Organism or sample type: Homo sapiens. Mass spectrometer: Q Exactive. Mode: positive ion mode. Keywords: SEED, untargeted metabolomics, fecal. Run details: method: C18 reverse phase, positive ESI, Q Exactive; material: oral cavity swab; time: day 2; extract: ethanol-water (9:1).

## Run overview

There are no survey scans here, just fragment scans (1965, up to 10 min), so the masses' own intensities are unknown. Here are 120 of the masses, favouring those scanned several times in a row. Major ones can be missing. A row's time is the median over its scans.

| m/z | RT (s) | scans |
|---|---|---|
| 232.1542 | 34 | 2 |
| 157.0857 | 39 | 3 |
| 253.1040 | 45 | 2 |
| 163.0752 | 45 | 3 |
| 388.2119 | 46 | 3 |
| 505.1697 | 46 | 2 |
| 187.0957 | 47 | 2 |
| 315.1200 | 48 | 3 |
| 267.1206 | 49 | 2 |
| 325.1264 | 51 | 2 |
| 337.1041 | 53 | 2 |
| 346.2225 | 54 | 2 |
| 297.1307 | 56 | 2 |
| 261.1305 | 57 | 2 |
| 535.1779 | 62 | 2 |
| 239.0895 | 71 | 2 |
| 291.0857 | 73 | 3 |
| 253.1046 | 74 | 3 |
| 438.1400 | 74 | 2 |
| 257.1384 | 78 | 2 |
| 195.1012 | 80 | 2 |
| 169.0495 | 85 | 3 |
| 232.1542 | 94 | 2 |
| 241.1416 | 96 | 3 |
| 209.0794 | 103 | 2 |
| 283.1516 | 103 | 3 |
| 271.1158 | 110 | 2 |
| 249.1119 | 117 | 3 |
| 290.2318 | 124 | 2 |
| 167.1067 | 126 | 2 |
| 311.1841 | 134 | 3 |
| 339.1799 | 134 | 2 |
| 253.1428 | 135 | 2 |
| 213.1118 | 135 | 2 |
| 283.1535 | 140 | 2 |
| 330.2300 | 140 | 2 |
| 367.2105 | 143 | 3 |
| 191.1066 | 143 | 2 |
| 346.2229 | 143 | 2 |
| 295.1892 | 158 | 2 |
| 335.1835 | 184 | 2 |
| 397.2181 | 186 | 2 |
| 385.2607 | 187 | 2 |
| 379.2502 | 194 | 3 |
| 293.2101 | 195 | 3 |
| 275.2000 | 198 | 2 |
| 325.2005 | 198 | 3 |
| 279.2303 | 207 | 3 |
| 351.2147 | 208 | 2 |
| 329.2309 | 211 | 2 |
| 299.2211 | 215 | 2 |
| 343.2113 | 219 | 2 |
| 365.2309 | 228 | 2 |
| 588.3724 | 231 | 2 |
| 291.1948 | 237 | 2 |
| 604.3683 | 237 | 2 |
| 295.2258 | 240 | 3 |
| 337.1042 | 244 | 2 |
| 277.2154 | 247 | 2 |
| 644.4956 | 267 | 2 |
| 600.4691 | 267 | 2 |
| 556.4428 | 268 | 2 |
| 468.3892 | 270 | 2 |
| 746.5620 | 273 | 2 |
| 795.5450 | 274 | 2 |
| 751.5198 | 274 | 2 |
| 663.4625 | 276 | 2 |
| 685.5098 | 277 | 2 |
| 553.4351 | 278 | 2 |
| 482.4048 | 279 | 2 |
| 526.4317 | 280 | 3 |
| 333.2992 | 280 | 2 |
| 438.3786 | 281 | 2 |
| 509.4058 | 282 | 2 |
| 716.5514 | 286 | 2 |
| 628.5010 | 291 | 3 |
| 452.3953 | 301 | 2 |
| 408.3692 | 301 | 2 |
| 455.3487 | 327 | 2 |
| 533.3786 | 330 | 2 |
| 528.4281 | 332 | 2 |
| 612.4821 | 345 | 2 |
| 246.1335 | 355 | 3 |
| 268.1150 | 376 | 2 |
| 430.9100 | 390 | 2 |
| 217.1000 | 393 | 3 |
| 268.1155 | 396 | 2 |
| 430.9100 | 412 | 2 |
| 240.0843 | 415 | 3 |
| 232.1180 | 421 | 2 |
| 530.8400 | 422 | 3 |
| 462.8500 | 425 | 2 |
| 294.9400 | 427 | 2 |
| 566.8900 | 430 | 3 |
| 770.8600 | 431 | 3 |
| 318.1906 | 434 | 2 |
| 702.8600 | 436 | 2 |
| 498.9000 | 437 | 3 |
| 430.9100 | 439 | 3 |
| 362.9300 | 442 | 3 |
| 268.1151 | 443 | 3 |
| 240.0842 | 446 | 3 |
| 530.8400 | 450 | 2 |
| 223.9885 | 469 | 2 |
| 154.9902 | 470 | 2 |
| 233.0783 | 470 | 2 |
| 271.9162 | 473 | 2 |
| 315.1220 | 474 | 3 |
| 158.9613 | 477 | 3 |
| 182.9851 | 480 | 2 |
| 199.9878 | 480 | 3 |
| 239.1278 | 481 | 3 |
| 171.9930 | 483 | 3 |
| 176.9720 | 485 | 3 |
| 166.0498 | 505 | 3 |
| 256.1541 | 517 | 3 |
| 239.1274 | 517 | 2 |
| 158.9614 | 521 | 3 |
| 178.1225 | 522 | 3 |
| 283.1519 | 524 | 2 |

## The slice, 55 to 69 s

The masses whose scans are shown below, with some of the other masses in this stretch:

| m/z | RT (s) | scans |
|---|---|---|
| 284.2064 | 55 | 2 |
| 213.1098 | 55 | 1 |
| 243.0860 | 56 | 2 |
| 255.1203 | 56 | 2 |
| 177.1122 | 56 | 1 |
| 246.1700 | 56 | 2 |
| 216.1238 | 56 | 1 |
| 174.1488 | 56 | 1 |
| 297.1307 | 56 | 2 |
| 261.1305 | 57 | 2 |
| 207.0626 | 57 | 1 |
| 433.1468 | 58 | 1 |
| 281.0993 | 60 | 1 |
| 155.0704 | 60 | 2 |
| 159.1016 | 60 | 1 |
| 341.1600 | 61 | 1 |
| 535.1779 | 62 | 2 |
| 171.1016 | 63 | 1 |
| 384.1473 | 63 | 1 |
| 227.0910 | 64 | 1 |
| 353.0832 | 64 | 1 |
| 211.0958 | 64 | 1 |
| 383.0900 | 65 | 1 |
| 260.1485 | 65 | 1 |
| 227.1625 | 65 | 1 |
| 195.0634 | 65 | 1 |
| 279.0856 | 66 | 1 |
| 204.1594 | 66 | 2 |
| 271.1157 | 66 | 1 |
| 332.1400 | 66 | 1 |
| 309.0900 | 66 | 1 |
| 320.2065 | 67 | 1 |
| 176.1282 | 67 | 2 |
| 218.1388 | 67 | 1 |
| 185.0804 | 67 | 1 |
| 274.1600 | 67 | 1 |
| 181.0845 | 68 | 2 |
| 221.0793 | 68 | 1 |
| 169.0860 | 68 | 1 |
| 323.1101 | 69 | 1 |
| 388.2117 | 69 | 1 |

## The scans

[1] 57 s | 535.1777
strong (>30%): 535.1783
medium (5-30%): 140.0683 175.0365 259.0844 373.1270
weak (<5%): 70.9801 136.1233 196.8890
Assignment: Mass differences fit C6H10O5 to 373.1270. [M+H]+ of C25H25F3N4O6; best candidate, uncertain: O=[N+]([O-])c1cn2c(n1)OC(COc1ccc(N3CCC(OCc4ccc(OC(F)(F)F)cc4)CC3)cc1)C2. A better scan would help confirm this.
Candidates for C25H25F3N4O6 [M+H]+, with the chance of each: O=[N+]([O-])c1cn2c(n1)OC(COc1ccc(N3CCC(OCc4ccc(OC(F)(F)F)cc4)CC3)cc1)C2 0.58; none of these 0.42

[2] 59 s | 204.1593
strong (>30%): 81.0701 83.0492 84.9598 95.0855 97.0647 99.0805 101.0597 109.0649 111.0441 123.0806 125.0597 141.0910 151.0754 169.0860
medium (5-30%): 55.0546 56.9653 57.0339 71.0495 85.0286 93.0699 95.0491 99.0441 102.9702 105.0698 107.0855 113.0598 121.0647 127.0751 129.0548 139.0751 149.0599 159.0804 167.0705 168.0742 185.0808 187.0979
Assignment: C10H22NO3+; most likely C10H18O3 as [M+NH4]+. No structure assigned.

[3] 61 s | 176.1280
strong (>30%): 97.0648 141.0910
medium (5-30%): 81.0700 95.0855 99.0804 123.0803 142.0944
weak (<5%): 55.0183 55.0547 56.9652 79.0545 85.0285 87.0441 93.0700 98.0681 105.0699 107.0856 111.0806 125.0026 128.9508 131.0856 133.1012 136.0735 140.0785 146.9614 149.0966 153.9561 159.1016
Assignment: Peaks explained: 141.0910 C8H13O2+, 97.0648 C6H9O+. C8H18NO3+; most likely C8H14O3 as [M+NH4]+. No structure assigned.
Candidates for C8H14O3 [M+NH4]+, with the chance of each: 5-ethyl-5-[(1R)-1-hydroxyethyl]oxolan-2-one, CCC1(C(C)O)CCC(=O)O1 0.05; 4-ethyl-5-oxohexanoic acid, CCC(CCC(=O)O)C(C)=O 0.05; 6-(1-hydroxyethyl)-5-methyloxan-2-one, CC(O)C1OC(=O)CCC1C 0.04; none of these 0.86

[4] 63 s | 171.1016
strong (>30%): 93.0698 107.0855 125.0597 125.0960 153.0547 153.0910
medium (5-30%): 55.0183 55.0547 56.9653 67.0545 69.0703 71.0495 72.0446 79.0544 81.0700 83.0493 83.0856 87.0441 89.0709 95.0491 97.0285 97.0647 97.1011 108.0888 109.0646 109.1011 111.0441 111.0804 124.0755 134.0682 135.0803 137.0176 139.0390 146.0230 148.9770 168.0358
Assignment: Assigned ions: 153.0910 C9H13O2+, 107.0855 C8H11+. Composition C9H15O3+; not identified further.

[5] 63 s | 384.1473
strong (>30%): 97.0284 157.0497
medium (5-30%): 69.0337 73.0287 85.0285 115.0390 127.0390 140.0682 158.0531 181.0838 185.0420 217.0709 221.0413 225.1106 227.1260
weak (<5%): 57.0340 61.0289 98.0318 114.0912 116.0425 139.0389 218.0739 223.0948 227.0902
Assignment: Assigned ions: 157.0497 C7H9O4+, 97.0284 C5H5O2+. C14H26NO11+; most likely C14H22O11 as [M+NH4]+. No structure assigned. Class: Organooxygen compounds.

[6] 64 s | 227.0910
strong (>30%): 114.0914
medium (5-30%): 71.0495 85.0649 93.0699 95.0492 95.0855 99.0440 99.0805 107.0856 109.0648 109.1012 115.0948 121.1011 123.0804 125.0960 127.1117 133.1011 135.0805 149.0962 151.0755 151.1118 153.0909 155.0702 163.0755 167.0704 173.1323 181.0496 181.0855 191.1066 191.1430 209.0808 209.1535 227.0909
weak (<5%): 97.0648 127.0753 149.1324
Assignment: Assigned product ions: 181.0496 C9H9O4+, 109.1012 C8H13+, 99.0440 C5H7O2+, 71.0495 C4H7O+. Tentative composition C11H15O5+. Much of the strong signal is not assigned to this ion.

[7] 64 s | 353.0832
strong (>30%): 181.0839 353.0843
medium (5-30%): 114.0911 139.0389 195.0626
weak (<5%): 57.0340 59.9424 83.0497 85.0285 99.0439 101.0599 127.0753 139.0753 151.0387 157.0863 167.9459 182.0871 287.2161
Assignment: Small ions: 85.0285 C4H5O2+, 83.0497 C5H7O+, 57.0340 C3H5O+. Candidate ion formulas, none certain: C12H21N2O6S2+ 0.09.

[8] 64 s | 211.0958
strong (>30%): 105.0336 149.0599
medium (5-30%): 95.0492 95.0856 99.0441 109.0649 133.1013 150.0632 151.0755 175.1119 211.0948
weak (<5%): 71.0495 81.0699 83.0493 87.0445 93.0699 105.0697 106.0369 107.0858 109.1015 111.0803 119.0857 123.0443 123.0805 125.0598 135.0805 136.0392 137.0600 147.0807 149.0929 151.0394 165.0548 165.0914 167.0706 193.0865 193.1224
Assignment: Fragments: 149.0599 C9H9O2+, 105.0336 C7H5O+, 99.0441 C5H7O2+. Tentatively 2-(2-Hydroxyethoxy)ethyl benzoate, O=C(OCCOCCO)c1ccccc1 or a related isomer (C11H14O4, [M+H]+). Class: Benzene and substituted derivatives.
Candidates for C11H14O4 [M+H]+, with the chance of each: 2-(2-Hydroxyethoxy)ethyl benzoate, O=C(OCCOCCO)c1ccccc1 0.42; none of these 0.58

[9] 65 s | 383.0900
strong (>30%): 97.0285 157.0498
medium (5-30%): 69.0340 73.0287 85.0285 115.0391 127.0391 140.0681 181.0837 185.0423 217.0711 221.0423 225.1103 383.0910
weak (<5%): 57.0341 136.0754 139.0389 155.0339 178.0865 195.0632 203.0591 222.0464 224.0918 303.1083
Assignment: Small ions: 115.0391 C5H7O3+, 85.0285 C4H5O2+, 73.0287 C3H5O2+.

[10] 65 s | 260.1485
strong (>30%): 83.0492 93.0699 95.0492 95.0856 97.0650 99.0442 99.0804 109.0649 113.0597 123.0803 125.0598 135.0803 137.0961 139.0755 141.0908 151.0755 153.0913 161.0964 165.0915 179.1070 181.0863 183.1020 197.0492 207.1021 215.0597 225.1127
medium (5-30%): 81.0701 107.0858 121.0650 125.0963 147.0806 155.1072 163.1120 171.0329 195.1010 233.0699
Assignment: Mass differences fit H2O + NH3 to 225.1127. Fragments: 207.1021 C12H15O3+, 165.0915 C10H13O2+, 99.0442 C5H7O2+, 95.0492 C6H7O+. C12H22NO5+; most likely C12H18O5 as [M+NH4]+. No structure assigned.

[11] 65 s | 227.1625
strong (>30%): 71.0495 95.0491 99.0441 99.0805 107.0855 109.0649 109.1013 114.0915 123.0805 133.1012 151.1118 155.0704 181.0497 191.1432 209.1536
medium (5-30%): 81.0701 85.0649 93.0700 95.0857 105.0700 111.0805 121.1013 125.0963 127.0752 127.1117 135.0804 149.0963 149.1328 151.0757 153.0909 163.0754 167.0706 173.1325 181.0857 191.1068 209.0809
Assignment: Fragment formulas: 209.1536 C13H21O2+, 151.1118 C10H15O+, 109.1013 C8H13+. C13H23O3+; most likely C13H22O3 as [M+H]+. No structure assigned.

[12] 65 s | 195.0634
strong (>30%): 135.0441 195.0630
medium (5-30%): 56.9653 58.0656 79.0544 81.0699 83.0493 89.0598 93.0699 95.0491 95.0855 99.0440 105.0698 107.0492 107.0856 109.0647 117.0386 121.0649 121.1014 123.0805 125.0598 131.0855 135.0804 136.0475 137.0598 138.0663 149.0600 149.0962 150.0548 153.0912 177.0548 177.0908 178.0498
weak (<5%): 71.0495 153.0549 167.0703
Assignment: Tentative composition C8H12NaO4+. A better scan would help confirm this.

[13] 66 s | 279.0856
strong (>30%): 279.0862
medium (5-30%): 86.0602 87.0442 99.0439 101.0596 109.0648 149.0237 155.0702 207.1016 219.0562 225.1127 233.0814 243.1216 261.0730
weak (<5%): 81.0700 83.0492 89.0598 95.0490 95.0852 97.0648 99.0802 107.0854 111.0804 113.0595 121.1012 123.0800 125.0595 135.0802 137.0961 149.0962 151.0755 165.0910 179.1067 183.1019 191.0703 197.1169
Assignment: Mass differences fit CH2O2 to 233.0814. C14H15O6+; most likely C14H14O6 as [M+H]+. No structure assigned. A better scan would help confirm this.

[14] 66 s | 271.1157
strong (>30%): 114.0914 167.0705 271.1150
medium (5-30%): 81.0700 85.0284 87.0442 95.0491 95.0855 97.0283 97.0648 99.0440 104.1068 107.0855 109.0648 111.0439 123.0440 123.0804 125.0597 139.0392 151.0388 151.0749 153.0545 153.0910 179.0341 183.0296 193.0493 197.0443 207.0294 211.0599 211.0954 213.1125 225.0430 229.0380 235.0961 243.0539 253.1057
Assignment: Mass differences fit H2O to 253.1057, 2 H2O to 235.0961. Tentative composition C11H20NaO6+. Another ion of the same compound would help confirm this.

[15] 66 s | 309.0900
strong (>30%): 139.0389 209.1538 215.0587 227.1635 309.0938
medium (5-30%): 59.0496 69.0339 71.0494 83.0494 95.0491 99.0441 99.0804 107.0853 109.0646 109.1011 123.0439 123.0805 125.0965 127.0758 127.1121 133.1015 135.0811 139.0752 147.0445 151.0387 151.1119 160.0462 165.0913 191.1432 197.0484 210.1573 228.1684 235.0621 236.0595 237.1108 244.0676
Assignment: Small ions: 109.1011 C8H13+, 107.0853 C8H11+, 59.0496 C3H7O+.

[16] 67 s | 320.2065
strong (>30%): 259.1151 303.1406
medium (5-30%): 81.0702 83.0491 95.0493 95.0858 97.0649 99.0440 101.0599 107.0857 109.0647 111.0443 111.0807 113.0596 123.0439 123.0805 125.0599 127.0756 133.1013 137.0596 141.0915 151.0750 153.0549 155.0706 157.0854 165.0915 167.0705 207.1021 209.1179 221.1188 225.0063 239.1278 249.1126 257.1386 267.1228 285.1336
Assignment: Tentative composition C15H30NO6+. Another ion of the same compound would help confirm this. Much of the strong signal is not assigned to this ion.

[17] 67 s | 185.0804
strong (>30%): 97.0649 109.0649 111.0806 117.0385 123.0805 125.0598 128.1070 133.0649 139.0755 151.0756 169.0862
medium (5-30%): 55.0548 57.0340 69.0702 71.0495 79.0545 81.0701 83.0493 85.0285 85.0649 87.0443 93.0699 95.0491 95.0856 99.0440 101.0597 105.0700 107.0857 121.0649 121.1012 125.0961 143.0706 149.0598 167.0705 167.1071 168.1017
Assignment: Assigned product ions: 125.0598 C7H9O2+, 111.0806 C7H11O+, 109.0649 C7H9O+, 97.0649 C6H9O+. Composition C9H13O4+; not identified further.

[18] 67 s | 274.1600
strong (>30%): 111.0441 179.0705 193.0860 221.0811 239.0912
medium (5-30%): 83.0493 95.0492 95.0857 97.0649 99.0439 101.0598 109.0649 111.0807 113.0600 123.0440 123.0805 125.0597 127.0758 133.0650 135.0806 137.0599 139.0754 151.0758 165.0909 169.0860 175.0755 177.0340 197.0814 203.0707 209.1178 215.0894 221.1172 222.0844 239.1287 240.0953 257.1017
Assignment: Small ions: 95.0857 C7H11+.

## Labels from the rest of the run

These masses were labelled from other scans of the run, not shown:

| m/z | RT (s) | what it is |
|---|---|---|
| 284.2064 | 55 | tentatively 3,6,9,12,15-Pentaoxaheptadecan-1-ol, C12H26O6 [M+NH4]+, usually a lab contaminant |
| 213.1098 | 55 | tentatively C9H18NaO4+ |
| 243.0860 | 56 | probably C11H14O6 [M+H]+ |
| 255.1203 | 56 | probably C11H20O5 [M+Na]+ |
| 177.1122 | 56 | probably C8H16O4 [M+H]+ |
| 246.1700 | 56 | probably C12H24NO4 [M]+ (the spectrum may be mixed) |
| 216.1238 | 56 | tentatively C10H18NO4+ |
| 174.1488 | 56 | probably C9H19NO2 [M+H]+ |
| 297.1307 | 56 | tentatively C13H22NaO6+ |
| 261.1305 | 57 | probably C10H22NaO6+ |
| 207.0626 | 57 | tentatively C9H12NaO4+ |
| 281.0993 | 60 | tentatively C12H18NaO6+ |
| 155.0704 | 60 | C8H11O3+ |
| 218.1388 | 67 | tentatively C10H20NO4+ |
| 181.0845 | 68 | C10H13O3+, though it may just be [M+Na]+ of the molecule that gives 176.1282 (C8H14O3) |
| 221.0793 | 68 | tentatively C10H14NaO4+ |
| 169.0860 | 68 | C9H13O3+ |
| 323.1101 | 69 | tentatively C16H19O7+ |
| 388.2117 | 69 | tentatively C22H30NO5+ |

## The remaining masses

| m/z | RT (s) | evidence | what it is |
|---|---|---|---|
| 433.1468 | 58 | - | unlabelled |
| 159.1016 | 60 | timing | probably [M+H-H2O]+ of the molecule that gives 177.1122 (C8H16O4) |
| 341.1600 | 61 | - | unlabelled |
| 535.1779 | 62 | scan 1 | tentatively O=[N+]([O-])c1cn2c(n1)OC(COc1ccc(N3CCC(OCc4ccc(OC(F)(F)F)cc4)CC3)cc1)C2, C25H25F3N4O6 [M+H]+ |
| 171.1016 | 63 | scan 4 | C9H15O3+ |
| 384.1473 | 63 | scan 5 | probably C14H22O11 [M+NH4]+ |
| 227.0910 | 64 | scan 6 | tentatively C11H15O5+ (the spectrum may be mixed) |
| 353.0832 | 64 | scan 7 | unlabelled |
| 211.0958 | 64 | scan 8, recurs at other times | tentatively 2-(2-Hydroxyethoxy)ethyl benzoate or an isomer, C11H14O4 [M+H]+, usually a lab contaminant (perhaps background, or a peak's tail) |
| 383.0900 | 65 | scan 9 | unlabelled |
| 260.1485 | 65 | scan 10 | probably C12H18O5 [M+NH4]+ |
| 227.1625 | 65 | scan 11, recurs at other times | probably C13H22O3 [M+H]+ (perhaps background, or a peak's tail) |
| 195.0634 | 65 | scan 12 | tentatively C8H12NaO4+ |
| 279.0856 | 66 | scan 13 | probably C14H14O6 [M+H]+ |
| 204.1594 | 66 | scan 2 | probably C10H18O3 [M+NH4]+ |
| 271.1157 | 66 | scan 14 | tentatively C11H20NaO6+ |
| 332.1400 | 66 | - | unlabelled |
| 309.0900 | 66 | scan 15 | unlabelled |
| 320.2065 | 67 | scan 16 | tentatively C15H30NO6+ (the spectrum may be mixed) |
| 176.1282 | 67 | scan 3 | probably C8H14O3 [M+NH4]+ |
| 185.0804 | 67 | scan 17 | C9H13O4+ |
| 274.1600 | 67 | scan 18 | unlabelled |

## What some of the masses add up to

- At 56 s, 2 masses probably come from one molecule, C8H16O4: 177.1122 [M+H]+ and 159.1016 [M+H-H2O]+.